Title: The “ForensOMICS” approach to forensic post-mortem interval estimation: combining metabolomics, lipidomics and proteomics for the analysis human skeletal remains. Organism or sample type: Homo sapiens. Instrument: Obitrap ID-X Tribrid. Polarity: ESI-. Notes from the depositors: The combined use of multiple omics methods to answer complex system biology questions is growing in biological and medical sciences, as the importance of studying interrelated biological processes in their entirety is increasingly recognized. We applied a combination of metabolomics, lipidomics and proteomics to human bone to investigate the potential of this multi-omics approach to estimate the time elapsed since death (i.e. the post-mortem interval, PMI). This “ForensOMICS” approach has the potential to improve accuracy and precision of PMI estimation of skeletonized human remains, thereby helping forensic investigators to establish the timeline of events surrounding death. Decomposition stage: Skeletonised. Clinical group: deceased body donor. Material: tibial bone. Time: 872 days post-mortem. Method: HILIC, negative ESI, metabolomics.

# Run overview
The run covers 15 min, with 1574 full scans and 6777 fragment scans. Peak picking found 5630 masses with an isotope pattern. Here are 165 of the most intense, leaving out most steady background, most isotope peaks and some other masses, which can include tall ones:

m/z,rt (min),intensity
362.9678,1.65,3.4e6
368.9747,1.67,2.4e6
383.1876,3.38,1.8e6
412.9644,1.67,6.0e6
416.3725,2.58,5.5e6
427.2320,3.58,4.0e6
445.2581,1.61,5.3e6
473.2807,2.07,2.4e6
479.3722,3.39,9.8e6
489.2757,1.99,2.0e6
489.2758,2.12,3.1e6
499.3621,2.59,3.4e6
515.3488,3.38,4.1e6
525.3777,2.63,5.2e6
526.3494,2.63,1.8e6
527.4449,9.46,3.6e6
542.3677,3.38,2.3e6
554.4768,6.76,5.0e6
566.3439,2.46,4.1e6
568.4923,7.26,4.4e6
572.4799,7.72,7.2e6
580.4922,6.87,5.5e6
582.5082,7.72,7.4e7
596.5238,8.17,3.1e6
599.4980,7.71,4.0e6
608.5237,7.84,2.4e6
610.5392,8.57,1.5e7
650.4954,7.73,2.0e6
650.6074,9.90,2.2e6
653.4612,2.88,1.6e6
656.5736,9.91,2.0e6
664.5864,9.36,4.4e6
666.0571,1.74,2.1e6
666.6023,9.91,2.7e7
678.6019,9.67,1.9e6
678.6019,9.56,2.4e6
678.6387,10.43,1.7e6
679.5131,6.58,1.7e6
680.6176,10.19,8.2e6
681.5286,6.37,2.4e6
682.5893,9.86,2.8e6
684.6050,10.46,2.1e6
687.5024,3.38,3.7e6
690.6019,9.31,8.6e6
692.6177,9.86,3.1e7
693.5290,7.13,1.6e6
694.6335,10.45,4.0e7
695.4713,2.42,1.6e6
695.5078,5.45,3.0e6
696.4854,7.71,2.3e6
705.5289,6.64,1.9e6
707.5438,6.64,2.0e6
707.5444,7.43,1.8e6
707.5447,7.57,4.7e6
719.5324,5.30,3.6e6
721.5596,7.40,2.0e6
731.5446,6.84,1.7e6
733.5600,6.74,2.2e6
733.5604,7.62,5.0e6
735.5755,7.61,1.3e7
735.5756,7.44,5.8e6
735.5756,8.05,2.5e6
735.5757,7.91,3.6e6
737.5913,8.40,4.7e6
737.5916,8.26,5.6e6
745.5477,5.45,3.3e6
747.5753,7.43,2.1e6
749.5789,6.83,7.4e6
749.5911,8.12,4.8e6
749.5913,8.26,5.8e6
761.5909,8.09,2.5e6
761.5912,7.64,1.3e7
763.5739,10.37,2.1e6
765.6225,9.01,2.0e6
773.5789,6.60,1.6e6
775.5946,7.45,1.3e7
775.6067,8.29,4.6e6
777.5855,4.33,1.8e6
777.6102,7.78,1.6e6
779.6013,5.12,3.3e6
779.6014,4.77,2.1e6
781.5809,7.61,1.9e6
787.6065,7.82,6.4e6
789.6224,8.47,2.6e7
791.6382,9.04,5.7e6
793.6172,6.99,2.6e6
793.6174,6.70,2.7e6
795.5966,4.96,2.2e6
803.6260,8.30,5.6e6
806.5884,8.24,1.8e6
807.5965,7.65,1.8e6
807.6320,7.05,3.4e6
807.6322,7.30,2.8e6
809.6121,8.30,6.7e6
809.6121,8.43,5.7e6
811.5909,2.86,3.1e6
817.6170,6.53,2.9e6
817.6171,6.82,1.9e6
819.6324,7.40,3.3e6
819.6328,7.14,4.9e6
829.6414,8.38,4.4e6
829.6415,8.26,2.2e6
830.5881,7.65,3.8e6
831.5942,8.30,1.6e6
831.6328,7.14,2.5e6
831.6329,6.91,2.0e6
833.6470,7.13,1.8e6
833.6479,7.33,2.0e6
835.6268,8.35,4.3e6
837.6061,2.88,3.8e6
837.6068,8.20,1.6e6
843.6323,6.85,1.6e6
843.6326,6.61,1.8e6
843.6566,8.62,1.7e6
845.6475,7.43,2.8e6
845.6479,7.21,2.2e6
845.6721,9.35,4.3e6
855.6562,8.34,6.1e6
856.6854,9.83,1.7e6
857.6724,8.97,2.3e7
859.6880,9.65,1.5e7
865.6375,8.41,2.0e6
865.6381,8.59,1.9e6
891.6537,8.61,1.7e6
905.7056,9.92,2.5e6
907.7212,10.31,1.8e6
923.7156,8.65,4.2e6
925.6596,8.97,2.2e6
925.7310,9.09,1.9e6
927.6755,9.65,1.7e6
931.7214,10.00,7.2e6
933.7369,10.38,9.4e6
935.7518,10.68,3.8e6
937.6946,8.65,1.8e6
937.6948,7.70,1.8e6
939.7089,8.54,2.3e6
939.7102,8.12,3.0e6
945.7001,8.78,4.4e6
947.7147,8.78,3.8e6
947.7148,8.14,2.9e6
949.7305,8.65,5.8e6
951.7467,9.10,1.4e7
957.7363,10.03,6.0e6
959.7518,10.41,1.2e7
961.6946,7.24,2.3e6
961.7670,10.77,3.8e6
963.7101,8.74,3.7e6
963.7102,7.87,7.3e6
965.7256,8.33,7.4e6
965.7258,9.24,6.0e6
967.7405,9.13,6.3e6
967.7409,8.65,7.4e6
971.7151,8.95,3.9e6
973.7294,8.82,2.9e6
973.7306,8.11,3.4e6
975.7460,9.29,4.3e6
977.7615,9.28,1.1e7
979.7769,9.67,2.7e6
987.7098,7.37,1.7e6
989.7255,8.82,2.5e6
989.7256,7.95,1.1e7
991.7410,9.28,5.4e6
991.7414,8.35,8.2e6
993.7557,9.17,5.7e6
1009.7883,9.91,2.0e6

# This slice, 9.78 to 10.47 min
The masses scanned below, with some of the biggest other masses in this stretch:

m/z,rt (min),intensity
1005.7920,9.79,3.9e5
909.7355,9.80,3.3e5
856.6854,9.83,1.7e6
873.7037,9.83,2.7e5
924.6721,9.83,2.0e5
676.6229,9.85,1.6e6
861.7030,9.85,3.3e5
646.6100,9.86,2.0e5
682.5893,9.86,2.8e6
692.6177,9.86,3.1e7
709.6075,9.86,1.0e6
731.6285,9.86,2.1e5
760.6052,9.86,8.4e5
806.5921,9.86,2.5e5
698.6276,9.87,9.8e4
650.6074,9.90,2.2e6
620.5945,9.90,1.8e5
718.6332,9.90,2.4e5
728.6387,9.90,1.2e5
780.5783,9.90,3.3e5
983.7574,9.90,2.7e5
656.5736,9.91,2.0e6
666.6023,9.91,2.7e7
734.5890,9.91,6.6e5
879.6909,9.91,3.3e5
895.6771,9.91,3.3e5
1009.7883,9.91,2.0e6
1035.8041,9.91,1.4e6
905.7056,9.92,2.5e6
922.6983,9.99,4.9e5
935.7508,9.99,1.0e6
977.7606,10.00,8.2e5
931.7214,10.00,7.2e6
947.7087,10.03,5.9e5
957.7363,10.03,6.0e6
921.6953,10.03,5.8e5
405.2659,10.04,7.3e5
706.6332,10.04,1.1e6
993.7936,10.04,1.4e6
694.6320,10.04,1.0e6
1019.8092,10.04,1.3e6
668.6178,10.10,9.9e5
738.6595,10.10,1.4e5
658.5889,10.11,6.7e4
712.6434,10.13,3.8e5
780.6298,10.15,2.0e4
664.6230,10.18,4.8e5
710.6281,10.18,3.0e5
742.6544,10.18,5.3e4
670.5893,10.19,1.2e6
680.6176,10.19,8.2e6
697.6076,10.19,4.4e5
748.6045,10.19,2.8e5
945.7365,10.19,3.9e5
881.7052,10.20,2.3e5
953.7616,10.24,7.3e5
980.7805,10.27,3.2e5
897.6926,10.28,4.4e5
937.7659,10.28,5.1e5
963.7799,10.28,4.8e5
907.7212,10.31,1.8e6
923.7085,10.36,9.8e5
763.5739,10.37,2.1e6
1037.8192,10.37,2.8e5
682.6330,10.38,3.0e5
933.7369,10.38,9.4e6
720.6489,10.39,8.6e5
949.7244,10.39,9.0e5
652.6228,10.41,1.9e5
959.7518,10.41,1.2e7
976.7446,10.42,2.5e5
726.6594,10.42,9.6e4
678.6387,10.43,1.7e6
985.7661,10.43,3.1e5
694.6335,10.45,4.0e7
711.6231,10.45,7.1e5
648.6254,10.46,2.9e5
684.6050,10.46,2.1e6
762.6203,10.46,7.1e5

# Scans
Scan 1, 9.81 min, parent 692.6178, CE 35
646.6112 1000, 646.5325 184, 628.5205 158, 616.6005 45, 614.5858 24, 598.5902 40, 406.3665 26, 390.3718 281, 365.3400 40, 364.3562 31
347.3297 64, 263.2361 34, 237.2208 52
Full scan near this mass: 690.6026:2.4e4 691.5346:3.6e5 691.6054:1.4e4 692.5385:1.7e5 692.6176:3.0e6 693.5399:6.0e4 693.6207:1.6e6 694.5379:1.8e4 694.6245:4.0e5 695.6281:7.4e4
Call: Ion formula C43H82NO5-; adduct and structure open. Class: Sphingolipids.
Peak formulas, by exact mass:
- 646.6112: C42H80NO3- (loss of CH2O2)
- 616.6005: C41H78NO2- (loss of C2H4O3)
- 598.5902: C41H76NO- (loss of C2H6O4)
- 390.3718: C26H48NO-
- 347.3297: C24H43O-
- 237.2208: C16H29O-

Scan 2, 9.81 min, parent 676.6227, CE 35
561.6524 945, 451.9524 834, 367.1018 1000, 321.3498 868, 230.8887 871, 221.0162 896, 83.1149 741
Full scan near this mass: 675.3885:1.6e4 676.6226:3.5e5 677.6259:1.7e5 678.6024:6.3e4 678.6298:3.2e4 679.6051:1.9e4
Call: Best ion formula, uncertain: C43H82NO4-. This scan alone may not settle the call. Much of the strong signal is not assigned to this ion.

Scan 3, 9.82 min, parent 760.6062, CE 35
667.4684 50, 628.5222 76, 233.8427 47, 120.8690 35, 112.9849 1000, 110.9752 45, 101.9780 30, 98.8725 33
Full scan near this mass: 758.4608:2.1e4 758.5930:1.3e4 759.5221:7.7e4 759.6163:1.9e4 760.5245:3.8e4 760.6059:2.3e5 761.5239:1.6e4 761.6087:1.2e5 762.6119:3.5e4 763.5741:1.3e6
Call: Comes out with scan 1, and the two masses fit one molecule, C42H81NO3, as [M+HCOO]- there and [M+HCOO+HCOONa]- here. So this ion is probably C44H83NNaO7-.
Peak formulas, by exact mass:
- 628.5222: C38H71NNaO4-
- 112.9849: C2H2NaO4-

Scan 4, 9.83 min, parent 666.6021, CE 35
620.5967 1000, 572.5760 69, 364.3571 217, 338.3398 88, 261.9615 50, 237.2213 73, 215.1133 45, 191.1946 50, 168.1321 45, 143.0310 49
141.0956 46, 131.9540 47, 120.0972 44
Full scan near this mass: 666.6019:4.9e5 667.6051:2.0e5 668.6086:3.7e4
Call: Ion formula C41H80NO5-; adduct and structure open. Class: Sphingolipids.
Peak formulas, by exact mass:
- 620.5967: C40H78NO3- (loss of CH2O2)
- 572.5760: C39H74NO- (loss of C2H6O4)
- 364.3571: C24H46NO-
- 338.3398: C22H44NO-
- 237.2213: C16H29O-

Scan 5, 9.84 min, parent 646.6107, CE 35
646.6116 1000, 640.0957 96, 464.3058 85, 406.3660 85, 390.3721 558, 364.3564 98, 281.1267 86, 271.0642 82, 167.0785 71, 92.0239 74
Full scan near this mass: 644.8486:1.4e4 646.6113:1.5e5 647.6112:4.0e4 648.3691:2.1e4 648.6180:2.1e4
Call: Appears at about the same time as scan 1, and the two masses fit one molecule, C42H81NO3, as [M+HCOO]- there and [M-H]- here. Likely the lipid Cer 42:2;O2 (C42H81NO3, [M-H]-).
Peak formulas, by exact mass:
- 646.6116: precursor
- 406.3660: C26H48NO2-
- 390.3721: C26H48NO-
- 364.3564: C24H46NO-

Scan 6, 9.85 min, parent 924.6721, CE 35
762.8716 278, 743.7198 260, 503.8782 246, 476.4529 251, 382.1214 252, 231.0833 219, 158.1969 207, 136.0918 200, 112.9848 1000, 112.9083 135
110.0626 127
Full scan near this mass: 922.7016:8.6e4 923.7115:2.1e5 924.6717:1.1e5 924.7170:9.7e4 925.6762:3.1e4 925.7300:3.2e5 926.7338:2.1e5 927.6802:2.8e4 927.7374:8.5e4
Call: Best ion formula, uncertain: C50H95NNaO12-. This ion alone may not settle the call.
Peak formulas, by exact mass:
- 231.0833: C8H16NaO6-
- 112.9848: C2H2NaO4-

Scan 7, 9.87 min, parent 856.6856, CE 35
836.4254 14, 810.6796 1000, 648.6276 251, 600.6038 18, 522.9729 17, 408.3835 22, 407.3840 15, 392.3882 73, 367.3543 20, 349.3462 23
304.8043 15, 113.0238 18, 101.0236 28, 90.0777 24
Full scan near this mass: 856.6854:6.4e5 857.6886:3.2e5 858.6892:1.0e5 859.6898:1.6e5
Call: Ion formula C49H94NO10-; adduct and structure open. Class: Sphingolipids.
Peak formulas, by exact mass:
- 810.6796: C48H92NO8- (loss of CH2O2)
- 648.6276: C42H82NO3-
- 392.3882: C26H50NO-

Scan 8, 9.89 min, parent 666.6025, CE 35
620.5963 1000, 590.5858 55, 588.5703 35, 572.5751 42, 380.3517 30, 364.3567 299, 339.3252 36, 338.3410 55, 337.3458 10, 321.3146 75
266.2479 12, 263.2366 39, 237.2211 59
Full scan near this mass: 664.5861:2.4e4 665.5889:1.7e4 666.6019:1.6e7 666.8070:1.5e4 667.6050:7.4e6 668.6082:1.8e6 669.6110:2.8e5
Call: Ion formula C41H80NO5-; adduct and structure open. Class: Sphingolipids.
Peak formulas, by exact mass:
- 620.5963: C40H78NO3- (loss of CH2O2)
- 590.5858: C39H76NO2- (loss of C2H4O3)
- 572.5751: C39H74NO- (loss of C2H6O4)
- 364.3567: C24H46NO-
- 338.3410: C22H44NO-
- 321.3146: C22H41O-
- 237.2211: C16H29O-

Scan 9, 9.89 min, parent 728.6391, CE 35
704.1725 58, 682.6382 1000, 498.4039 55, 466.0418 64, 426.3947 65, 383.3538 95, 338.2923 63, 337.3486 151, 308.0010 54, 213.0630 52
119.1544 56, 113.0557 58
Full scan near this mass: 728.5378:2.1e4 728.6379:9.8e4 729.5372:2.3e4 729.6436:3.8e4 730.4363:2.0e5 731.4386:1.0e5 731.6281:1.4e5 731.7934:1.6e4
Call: C43H86NO7-; most likely C42H85NO5 as [M+HCOO]-. No structure assigned. Class: Sphingolipids.
Peak formulas, by exact mass:
- 682.6382: C42H84NO5- (loss of CH2O2)
- 426.3947: C26H52NO3-
- 383.3538: C24H47O3-
- 337.3486: C23H45O-

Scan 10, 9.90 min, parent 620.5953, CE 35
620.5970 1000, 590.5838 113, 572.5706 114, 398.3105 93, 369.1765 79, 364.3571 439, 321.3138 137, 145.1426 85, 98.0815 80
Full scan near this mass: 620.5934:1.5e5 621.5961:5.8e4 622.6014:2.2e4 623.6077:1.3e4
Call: Comes out with scan 4, and together they fit one molecule, C40H79NO3, as [M+HCOO]- there and [M-H]- here. Likely the lipid Cer 40:1;O2 (C40H79NO3, [M-H]-).
Peak formulas, by exact mass:
- 620.5970: precursor
- 590.5838: C39H76NO2- (loss of CH2O)
- 572.5706: C39H74NO- (loss of CH4O2)
- 364.3571: C24H46NO-
- 321.3138: C22H41O-

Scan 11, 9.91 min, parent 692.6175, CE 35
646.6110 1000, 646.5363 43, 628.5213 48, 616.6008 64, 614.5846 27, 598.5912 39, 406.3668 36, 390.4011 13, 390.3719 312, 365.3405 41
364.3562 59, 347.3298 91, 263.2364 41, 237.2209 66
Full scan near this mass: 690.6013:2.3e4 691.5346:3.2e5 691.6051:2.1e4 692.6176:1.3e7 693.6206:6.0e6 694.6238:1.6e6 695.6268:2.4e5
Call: Comes out with scan 5, and the two masses fit one molecule, C42H81NO3, as [M-H]- there and [M+HCOO]- here. That would make the ion C43H82NO5-.
Peak formulas, by exact mass:
- 646.6110: C42H80NO3- (loss of CH2O2)
- 616.6008: C41H78NO2- (loss of C2H4O3)
- 390.3719: C26H48NO-
- 365.3405: C24H45O2-
- 364.3562: C24H46NO-
- 347.3298: C24H43O-
- 263.2364: C18H31O-
- 237.2209: C16H29O-

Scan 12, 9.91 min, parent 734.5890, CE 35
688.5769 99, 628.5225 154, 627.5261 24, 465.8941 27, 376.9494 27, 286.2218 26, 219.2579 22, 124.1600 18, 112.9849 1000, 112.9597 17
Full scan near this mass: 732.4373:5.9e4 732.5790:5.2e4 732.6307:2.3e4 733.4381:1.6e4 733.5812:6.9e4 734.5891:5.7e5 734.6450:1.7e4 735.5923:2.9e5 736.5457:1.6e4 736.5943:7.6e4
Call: Comes out with scan 10, and the two masses fit one molecule, C40H79NO3, as [M-H]- there and [M+CF3COO]- here. Without that clue: Best ion formula, uncertain: C42H81NNaO7-. This ion alone may not settle the call.
Peak formulas, by exact mass:
- 688.5769: C41H79NNaO5- (loss of CH2O2)
- 112.9849: C2H2NaO4-

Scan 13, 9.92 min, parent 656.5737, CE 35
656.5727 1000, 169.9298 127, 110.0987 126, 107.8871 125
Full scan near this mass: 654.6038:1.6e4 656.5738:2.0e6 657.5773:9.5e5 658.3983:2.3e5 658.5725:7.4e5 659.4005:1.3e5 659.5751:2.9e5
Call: Comes out with scan 10, and the two masses fit one molecule, C40H79NO3, as [M-H]- there and [M+Cl]- here. So this ion is probably C40H79ClNO3-.

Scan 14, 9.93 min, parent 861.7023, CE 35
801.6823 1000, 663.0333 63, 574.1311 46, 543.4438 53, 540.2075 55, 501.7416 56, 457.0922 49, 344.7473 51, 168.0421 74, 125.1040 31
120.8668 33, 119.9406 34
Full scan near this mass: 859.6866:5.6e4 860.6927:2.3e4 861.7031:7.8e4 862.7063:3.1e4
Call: Level 3: SM 42:0;O2 | C47H97N2O6P | [M+HCOO]-. Only the total of carbons and double bonds is known.
Peak formulas, by exact mass:
- 801.6823: C46H94N2O6P- (loss of C2H4O2)
- 168.0421: C4H11NO4P-

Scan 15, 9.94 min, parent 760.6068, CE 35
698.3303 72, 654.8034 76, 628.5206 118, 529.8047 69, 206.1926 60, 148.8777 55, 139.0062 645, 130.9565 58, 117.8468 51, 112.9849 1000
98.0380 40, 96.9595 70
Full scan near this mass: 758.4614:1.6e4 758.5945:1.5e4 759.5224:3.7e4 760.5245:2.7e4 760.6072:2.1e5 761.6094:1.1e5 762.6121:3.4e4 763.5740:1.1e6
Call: Elutes with scan 5, and together they fit one molecule, C42H81NO3, as [M-H]- there and [M+CF3COO]- here. From this scan alone: Ion formula C44H83NNaO7-; adduct and structure open. This ion alone may not settle the call.
Peak formulas, by exact mass:
- 628.5206: C38H71NNaO4-
- 206.1926: C14H24N-
- 112.9849: C2H2NaO4-

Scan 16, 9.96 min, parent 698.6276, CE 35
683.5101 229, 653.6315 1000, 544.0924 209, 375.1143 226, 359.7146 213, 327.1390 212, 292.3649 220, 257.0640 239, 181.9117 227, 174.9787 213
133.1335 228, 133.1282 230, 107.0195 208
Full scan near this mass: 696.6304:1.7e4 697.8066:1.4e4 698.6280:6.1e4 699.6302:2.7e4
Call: Best ion formula, uncertain: C42H84NO6-. This scan alone may not settle the call. Much of the strong signal is not assigned to this ion.

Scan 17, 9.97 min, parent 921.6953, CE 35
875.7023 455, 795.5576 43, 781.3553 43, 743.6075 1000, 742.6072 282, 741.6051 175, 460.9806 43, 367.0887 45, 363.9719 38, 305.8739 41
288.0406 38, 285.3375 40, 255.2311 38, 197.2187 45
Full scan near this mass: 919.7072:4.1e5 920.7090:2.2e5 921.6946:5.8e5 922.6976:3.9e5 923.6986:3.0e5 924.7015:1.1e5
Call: Best ion formula, uncertain: C61H93O6-. This scan alone may not settle the call.
Peak formulas, by exact mass:
- 795.5576: C52H75O6-
- 743.6075: C54H79O-
- 741.6051: C47H81O6-

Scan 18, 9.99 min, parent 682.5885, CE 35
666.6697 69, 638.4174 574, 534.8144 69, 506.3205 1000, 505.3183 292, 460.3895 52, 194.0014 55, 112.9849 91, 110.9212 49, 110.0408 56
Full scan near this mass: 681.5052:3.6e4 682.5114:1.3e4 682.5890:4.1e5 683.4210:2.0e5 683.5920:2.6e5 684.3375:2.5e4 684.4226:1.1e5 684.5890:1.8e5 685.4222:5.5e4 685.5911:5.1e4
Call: Appears at about the same time as scan 5, and together they fit one molecule, C42H81NO3, as [M-H]- there and [M+Cl]- here. That would make the ion C42H81ClNO3-.

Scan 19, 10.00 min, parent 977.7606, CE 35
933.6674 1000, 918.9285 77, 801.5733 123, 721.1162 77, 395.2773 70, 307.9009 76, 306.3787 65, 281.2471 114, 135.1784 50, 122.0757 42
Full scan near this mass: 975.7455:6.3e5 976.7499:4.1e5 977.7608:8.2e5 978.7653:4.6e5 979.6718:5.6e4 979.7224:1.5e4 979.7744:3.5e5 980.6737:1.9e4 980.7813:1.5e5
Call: Best ion formula, uncertain: C65H101O6-. This scan alone may not settle the call. Much of the strong signal is not assigned to this ion.

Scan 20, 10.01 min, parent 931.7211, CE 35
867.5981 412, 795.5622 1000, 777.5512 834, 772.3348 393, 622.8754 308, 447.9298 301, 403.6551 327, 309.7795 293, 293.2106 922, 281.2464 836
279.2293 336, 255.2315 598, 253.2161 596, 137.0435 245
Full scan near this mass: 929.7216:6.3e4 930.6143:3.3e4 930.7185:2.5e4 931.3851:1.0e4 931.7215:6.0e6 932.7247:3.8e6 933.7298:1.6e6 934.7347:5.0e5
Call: Best ion formula, uncertain: C56H99O10-.
Peak formulas, by exact mass:
- 777.5512: C45H77O10-
- 293.2106: C18H29O3-
- 281.2464: C18H33O2-
- 279.2293: C18H31O2-
- 255.2315: C16H31O2-
- 253.2161: C16H29O2-
- 137.0435: C4H9O5-

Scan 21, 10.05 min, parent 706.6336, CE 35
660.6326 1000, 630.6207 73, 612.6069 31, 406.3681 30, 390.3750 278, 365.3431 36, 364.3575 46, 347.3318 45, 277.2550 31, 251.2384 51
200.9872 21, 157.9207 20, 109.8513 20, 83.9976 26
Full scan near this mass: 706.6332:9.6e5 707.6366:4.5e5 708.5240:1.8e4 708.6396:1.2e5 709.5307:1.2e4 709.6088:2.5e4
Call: Tentatively the lipid Cer 43:2;O2 (C43H83NO3, [M+HCOO]-).
Peak formulas, by exact mass:
- 660.6326: C43H82NO3- (loss of CH2O2)
- 630.6207: C42H80NO2- (loss of C2H4O3)
- 390.3750: C26H48NO-
- 364.3575: C24H46NO-
- 347.3318: C24H43O-
- 251.2384: C17H31O-

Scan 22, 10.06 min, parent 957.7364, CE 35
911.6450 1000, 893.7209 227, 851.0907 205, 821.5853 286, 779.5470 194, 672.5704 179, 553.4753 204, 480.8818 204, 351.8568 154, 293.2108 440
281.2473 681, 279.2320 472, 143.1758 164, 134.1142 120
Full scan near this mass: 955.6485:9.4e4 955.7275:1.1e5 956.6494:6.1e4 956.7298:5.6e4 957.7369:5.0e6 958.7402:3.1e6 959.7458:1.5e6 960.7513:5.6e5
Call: Best ion formula, uncertain: C58H101O10-. Much of the strong signal is not assigned to this ion.

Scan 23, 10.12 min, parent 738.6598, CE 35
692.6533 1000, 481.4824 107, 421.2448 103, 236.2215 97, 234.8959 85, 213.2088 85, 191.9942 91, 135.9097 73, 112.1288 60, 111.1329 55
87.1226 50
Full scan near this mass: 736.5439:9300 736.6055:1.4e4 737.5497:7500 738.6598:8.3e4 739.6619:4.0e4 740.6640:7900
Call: Best ion formula, uncertain: C45H88NO6-.
Peak formulas, by exact mass:
- 692.6533: C44H86NO4- (loss of CH2O2)

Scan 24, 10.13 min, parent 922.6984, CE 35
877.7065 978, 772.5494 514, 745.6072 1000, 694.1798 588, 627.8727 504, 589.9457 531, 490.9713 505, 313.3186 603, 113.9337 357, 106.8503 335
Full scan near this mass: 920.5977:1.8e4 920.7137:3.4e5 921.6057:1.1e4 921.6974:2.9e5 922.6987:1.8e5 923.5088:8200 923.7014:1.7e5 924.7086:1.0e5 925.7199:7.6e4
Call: Best ion formula, uncertain: C61H93O6-. The selected precursor is its M+1 isotope peak.

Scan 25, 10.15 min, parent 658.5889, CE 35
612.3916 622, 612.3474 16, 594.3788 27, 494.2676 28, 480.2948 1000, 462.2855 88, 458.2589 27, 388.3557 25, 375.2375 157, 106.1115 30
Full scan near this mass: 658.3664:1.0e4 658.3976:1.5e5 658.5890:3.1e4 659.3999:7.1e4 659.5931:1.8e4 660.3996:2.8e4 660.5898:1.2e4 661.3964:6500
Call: Best ion formula, uncertain: C40H81ClNO3-. This ion alone may not settle the call. Much of the strong signal is not assigned to this ion. The spectrum may be mixed.

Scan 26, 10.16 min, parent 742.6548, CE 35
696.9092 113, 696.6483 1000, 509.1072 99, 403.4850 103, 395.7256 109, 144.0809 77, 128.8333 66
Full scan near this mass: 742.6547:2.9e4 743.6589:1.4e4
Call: Best ion formula, uncertain: C44H88NO7-.
Peak formulas, by exact mass:
- 696.6483: C43H86NO5- (loss of CH2O2)
- 144.0809: C10H10N-

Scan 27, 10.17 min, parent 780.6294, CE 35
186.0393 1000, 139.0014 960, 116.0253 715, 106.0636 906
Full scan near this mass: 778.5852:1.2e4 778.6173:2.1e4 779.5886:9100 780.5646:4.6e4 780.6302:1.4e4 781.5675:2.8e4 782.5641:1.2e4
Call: Best ion formula, uncertain: C44H87NNaO8-. This ion alone may not settle the call. The spectrum may be mixed.
Peak formulas, by exact mass:
- 139.0014: C4H4NaO4-
- 106.0636: C5H9NNa-

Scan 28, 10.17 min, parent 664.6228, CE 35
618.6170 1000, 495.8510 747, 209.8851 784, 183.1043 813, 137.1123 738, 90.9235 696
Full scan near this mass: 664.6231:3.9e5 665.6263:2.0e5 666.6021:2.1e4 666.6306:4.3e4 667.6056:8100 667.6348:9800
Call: Ion formula C42H82NO4-; adduct and structure open. This ion alone may not settle the call. Much of the strong signal is not assigned to this ion.

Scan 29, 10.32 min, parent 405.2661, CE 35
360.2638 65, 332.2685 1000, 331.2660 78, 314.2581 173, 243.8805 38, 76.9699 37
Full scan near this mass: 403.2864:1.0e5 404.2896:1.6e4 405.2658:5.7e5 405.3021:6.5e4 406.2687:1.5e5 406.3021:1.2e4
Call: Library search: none. Candidate ion formulas, none certain: C24H37O5-, score 0.33.

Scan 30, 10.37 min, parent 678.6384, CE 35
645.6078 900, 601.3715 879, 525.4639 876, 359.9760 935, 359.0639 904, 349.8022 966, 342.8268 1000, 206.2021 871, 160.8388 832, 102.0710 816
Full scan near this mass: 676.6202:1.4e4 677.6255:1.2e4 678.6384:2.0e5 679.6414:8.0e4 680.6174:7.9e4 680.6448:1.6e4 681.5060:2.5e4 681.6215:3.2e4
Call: Best ion formula, uncertain: C43H84NO4-. This scan alone may not settle the call. Much of the strong signal is not assigned to this ion.

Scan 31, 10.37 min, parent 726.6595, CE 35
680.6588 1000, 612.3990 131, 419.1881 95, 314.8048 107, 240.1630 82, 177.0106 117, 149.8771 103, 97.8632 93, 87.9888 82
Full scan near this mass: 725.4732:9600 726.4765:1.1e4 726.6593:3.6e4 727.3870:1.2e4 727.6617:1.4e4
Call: Best ion formula, uncertain: C44H88NO6-.
Peak formulas, by exact mass:
- 680.6588: C43H86NO4- (loss of CH2O2)

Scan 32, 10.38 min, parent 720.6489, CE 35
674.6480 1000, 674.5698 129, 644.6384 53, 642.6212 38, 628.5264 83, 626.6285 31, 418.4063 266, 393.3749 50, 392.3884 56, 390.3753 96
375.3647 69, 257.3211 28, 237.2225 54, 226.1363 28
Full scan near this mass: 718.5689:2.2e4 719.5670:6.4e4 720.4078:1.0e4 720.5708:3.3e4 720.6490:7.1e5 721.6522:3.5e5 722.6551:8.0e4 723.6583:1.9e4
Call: Tentatively the lipid Cer 44:2;O2 (C44H85NO3, [M+HCOO]-).
Peak formulas, by exact mass:
- 674.6480: C44H84NO3- (loss of CH2O2)
- 644.6384: C43H82NO2- (loss of C2H4O3)
- 418.4063: C28H52NO-
- 393.3749: C26H49O2-
- 392.3884: C26H50NO-
- 390.3753: C26H48NO-
- 375.3647: C26H47O-
- 237.2225: C16H29O-

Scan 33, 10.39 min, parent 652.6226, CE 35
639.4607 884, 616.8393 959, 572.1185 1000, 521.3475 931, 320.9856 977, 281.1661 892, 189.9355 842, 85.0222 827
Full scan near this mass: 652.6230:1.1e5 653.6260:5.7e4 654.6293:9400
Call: Best ion formula, uncertain: C41H82NO4-. This ion alone may not settle the call. Much of the strong signal is not assigned to this ion.

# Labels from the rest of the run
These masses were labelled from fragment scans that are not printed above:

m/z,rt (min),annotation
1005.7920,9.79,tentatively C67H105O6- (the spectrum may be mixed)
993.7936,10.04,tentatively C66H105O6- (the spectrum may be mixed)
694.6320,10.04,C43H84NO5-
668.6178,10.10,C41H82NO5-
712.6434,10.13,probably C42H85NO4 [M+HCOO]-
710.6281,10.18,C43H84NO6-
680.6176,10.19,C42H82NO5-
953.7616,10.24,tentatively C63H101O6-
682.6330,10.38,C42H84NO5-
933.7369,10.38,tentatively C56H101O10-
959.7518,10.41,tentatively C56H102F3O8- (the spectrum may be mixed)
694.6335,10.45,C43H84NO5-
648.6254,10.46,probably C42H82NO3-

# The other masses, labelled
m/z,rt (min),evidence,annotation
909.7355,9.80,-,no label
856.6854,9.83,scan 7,C49H94NO10-
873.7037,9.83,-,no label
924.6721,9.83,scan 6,tentatively C50H95NNaO12-
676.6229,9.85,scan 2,tentatively C43H82NO4- (the spectrum may be mixed)
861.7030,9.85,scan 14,"SM 42:0;O2, C47H97N2O6P [M+HCOO]-"
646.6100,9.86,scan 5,"likely Cer 42:2;O2, C42H81NO3 [M-H]-"
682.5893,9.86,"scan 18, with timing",probably [M+Cl]- of the molecule that gives 646.6100 (likely Cer 42:2;O2)
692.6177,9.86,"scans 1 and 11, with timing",probably [M+HCOO]- of the molecule that gives 646.6100 (likely Cer 42:2;O2)
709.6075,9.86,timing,probably [M+NO3]- of the molecule that gives 646.6100 (likely Cer 42:2;O2)
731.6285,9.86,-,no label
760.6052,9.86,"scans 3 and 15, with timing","probably C44H83NNaO7-, though it may just be [M+CF3COO]- of the molecule that gives 646.6100 (likely Cer 42:2;O2)"
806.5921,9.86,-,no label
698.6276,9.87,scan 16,tentatively C42H84NO6- (the spectrum may be mixed)
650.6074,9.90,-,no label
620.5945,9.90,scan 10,"likely Cer 40:1;O2, C40H79NO3 [M-H]-"
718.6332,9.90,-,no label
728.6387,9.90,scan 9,probably C42H85NO5 [M+HCOO]-
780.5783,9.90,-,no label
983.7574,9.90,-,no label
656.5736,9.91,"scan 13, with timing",probably [M+Cl]- of the molecule that gives 620.5945 (likely Cer 40:1;O2)
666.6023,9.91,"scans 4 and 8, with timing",probably [M+HCOO]- of the molecule that gives 620.5945 (likely Cer 40:1;O2)
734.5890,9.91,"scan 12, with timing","tentatively C42H81NNaO7-, though it may just be [M+CF3COO]- of the molecule that gives 620.5945 (likely Cer 40:1;O2)"
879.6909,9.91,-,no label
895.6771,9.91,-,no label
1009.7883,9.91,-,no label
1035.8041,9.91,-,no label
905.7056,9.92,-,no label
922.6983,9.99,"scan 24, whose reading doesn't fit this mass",no label
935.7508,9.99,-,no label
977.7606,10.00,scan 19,tentatively C65H101O6- (the spectrum may be mixed)
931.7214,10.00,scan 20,tentatively C56H99O10-
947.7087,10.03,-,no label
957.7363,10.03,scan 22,tentatively C58H101O10- (the spectrum may be mixed)
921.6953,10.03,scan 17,tentatively C61H93O6-
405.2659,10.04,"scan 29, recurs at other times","no label (perhaps background, or a peak's tail)"
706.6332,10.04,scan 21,"tentatively Cer 43:2;O2, C43H83NO3 [M+HCOO]-"
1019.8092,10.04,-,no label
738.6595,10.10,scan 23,tentatively C45H88NO6-
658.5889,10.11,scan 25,tentatively C40H81ClNO3- (the spectrum may be mixed)
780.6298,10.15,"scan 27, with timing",probably [M+HCOO+HCOONa]- of the molecule that gives 712.6434 (C42H85NO4)
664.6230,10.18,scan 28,probably C42H82NO4- (the spectrum may be mixed)
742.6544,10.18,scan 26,tentatively C44H88NO7-
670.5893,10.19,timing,probably [M+Cl]- of the molecule that gives 680.6176 (C41H81NO3)
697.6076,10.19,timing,probably [M+NO3]- of the molecule that gives 680.6176 (C41H81NO3)
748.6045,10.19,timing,probably [M+HCOO+HCOONa]- of the molecule that gives 680.6176 (C41H81NO3)
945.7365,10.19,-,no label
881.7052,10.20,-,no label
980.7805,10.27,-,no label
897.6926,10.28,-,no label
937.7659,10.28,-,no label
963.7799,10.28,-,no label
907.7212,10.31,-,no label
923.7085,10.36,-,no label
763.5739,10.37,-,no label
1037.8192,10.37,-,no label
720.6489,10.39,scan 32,"tentatively Cer 44:2;O2, C44H85NO3 [M+HCOO]-"
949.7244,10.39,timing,probably [M+Cl]- of the molecule that gives 959.7518 (tentatively C55H101F3O6)
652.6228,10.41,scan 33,tentatively C41H82NO4- (the spectrum may be mixed)
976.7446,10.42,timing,probably [M+NO3]- of the molecule that gives 959.7518 (tentatively C55H101F3O6)
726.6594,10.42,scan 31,tentatively C44H88NO6-
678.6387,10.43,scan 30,tentatively C43H84NO4- (the spectrum may be mixed)
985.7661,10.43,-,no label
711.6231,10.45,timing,probably [M+NO3]- of the molecule that gives 694.6335 (C42H83NO3)
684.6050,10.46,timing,probably [M+Cl]- of the molecule that gives 694.6335 (C42H83NO3)
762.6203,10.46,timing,probably [M+HCOO+HCOONa]- of the molecule that gives 694.6335 (C42H83NO3)

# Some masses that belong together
- At 9.86 min, 4 masses probably come from one molecule, likely Cer 42:2;O2 (C42H81NO3): 646.6100 [M-H]-, 692.6177 [M+HCOO]-, 682.5893 [M+Cl]- and 709.6075 [M+NO3]-.
- At 9.90 min, 3 masses probably come from one molecule, likely Cer 40:1;O2 (C40H79NO3): 620.5945 [M-H]-, 666.6023 [M+HCOO]- and 656.5736 [M+Cl]-.
- At 10.13 min, 2 masses probably come from one molecule, C42H85NO4: 712.6434 [M+HCOO]- and 780.6298 [M+HCOO+HCOONa]-.
- At 10.19 min, 4 masses probably come from one molecule, C41H81NO3: 680.6176 [M+HCOO]-, 670.5893 [M+Cl]-, 697.6076 [M+NO3]- and 748.6045 [M+HCOO+HCOONa]-.
- At 10.41 min, 3 masses probably come from one molecule, C55H101F3O6: 959.7518 [M+HCOO]-, 949.7244 [M+Cl]- and 976.7446 [M+NO3]-.
- At 10.45 min, 4 masses probably come from one molecule, C42H83NO3: 694.6335 [M+HCOO]-, 684.6050 [M+Cl]-, 711.6231 [M+NO3]- and 762.6203 [M+HCOO+HCOONa]-.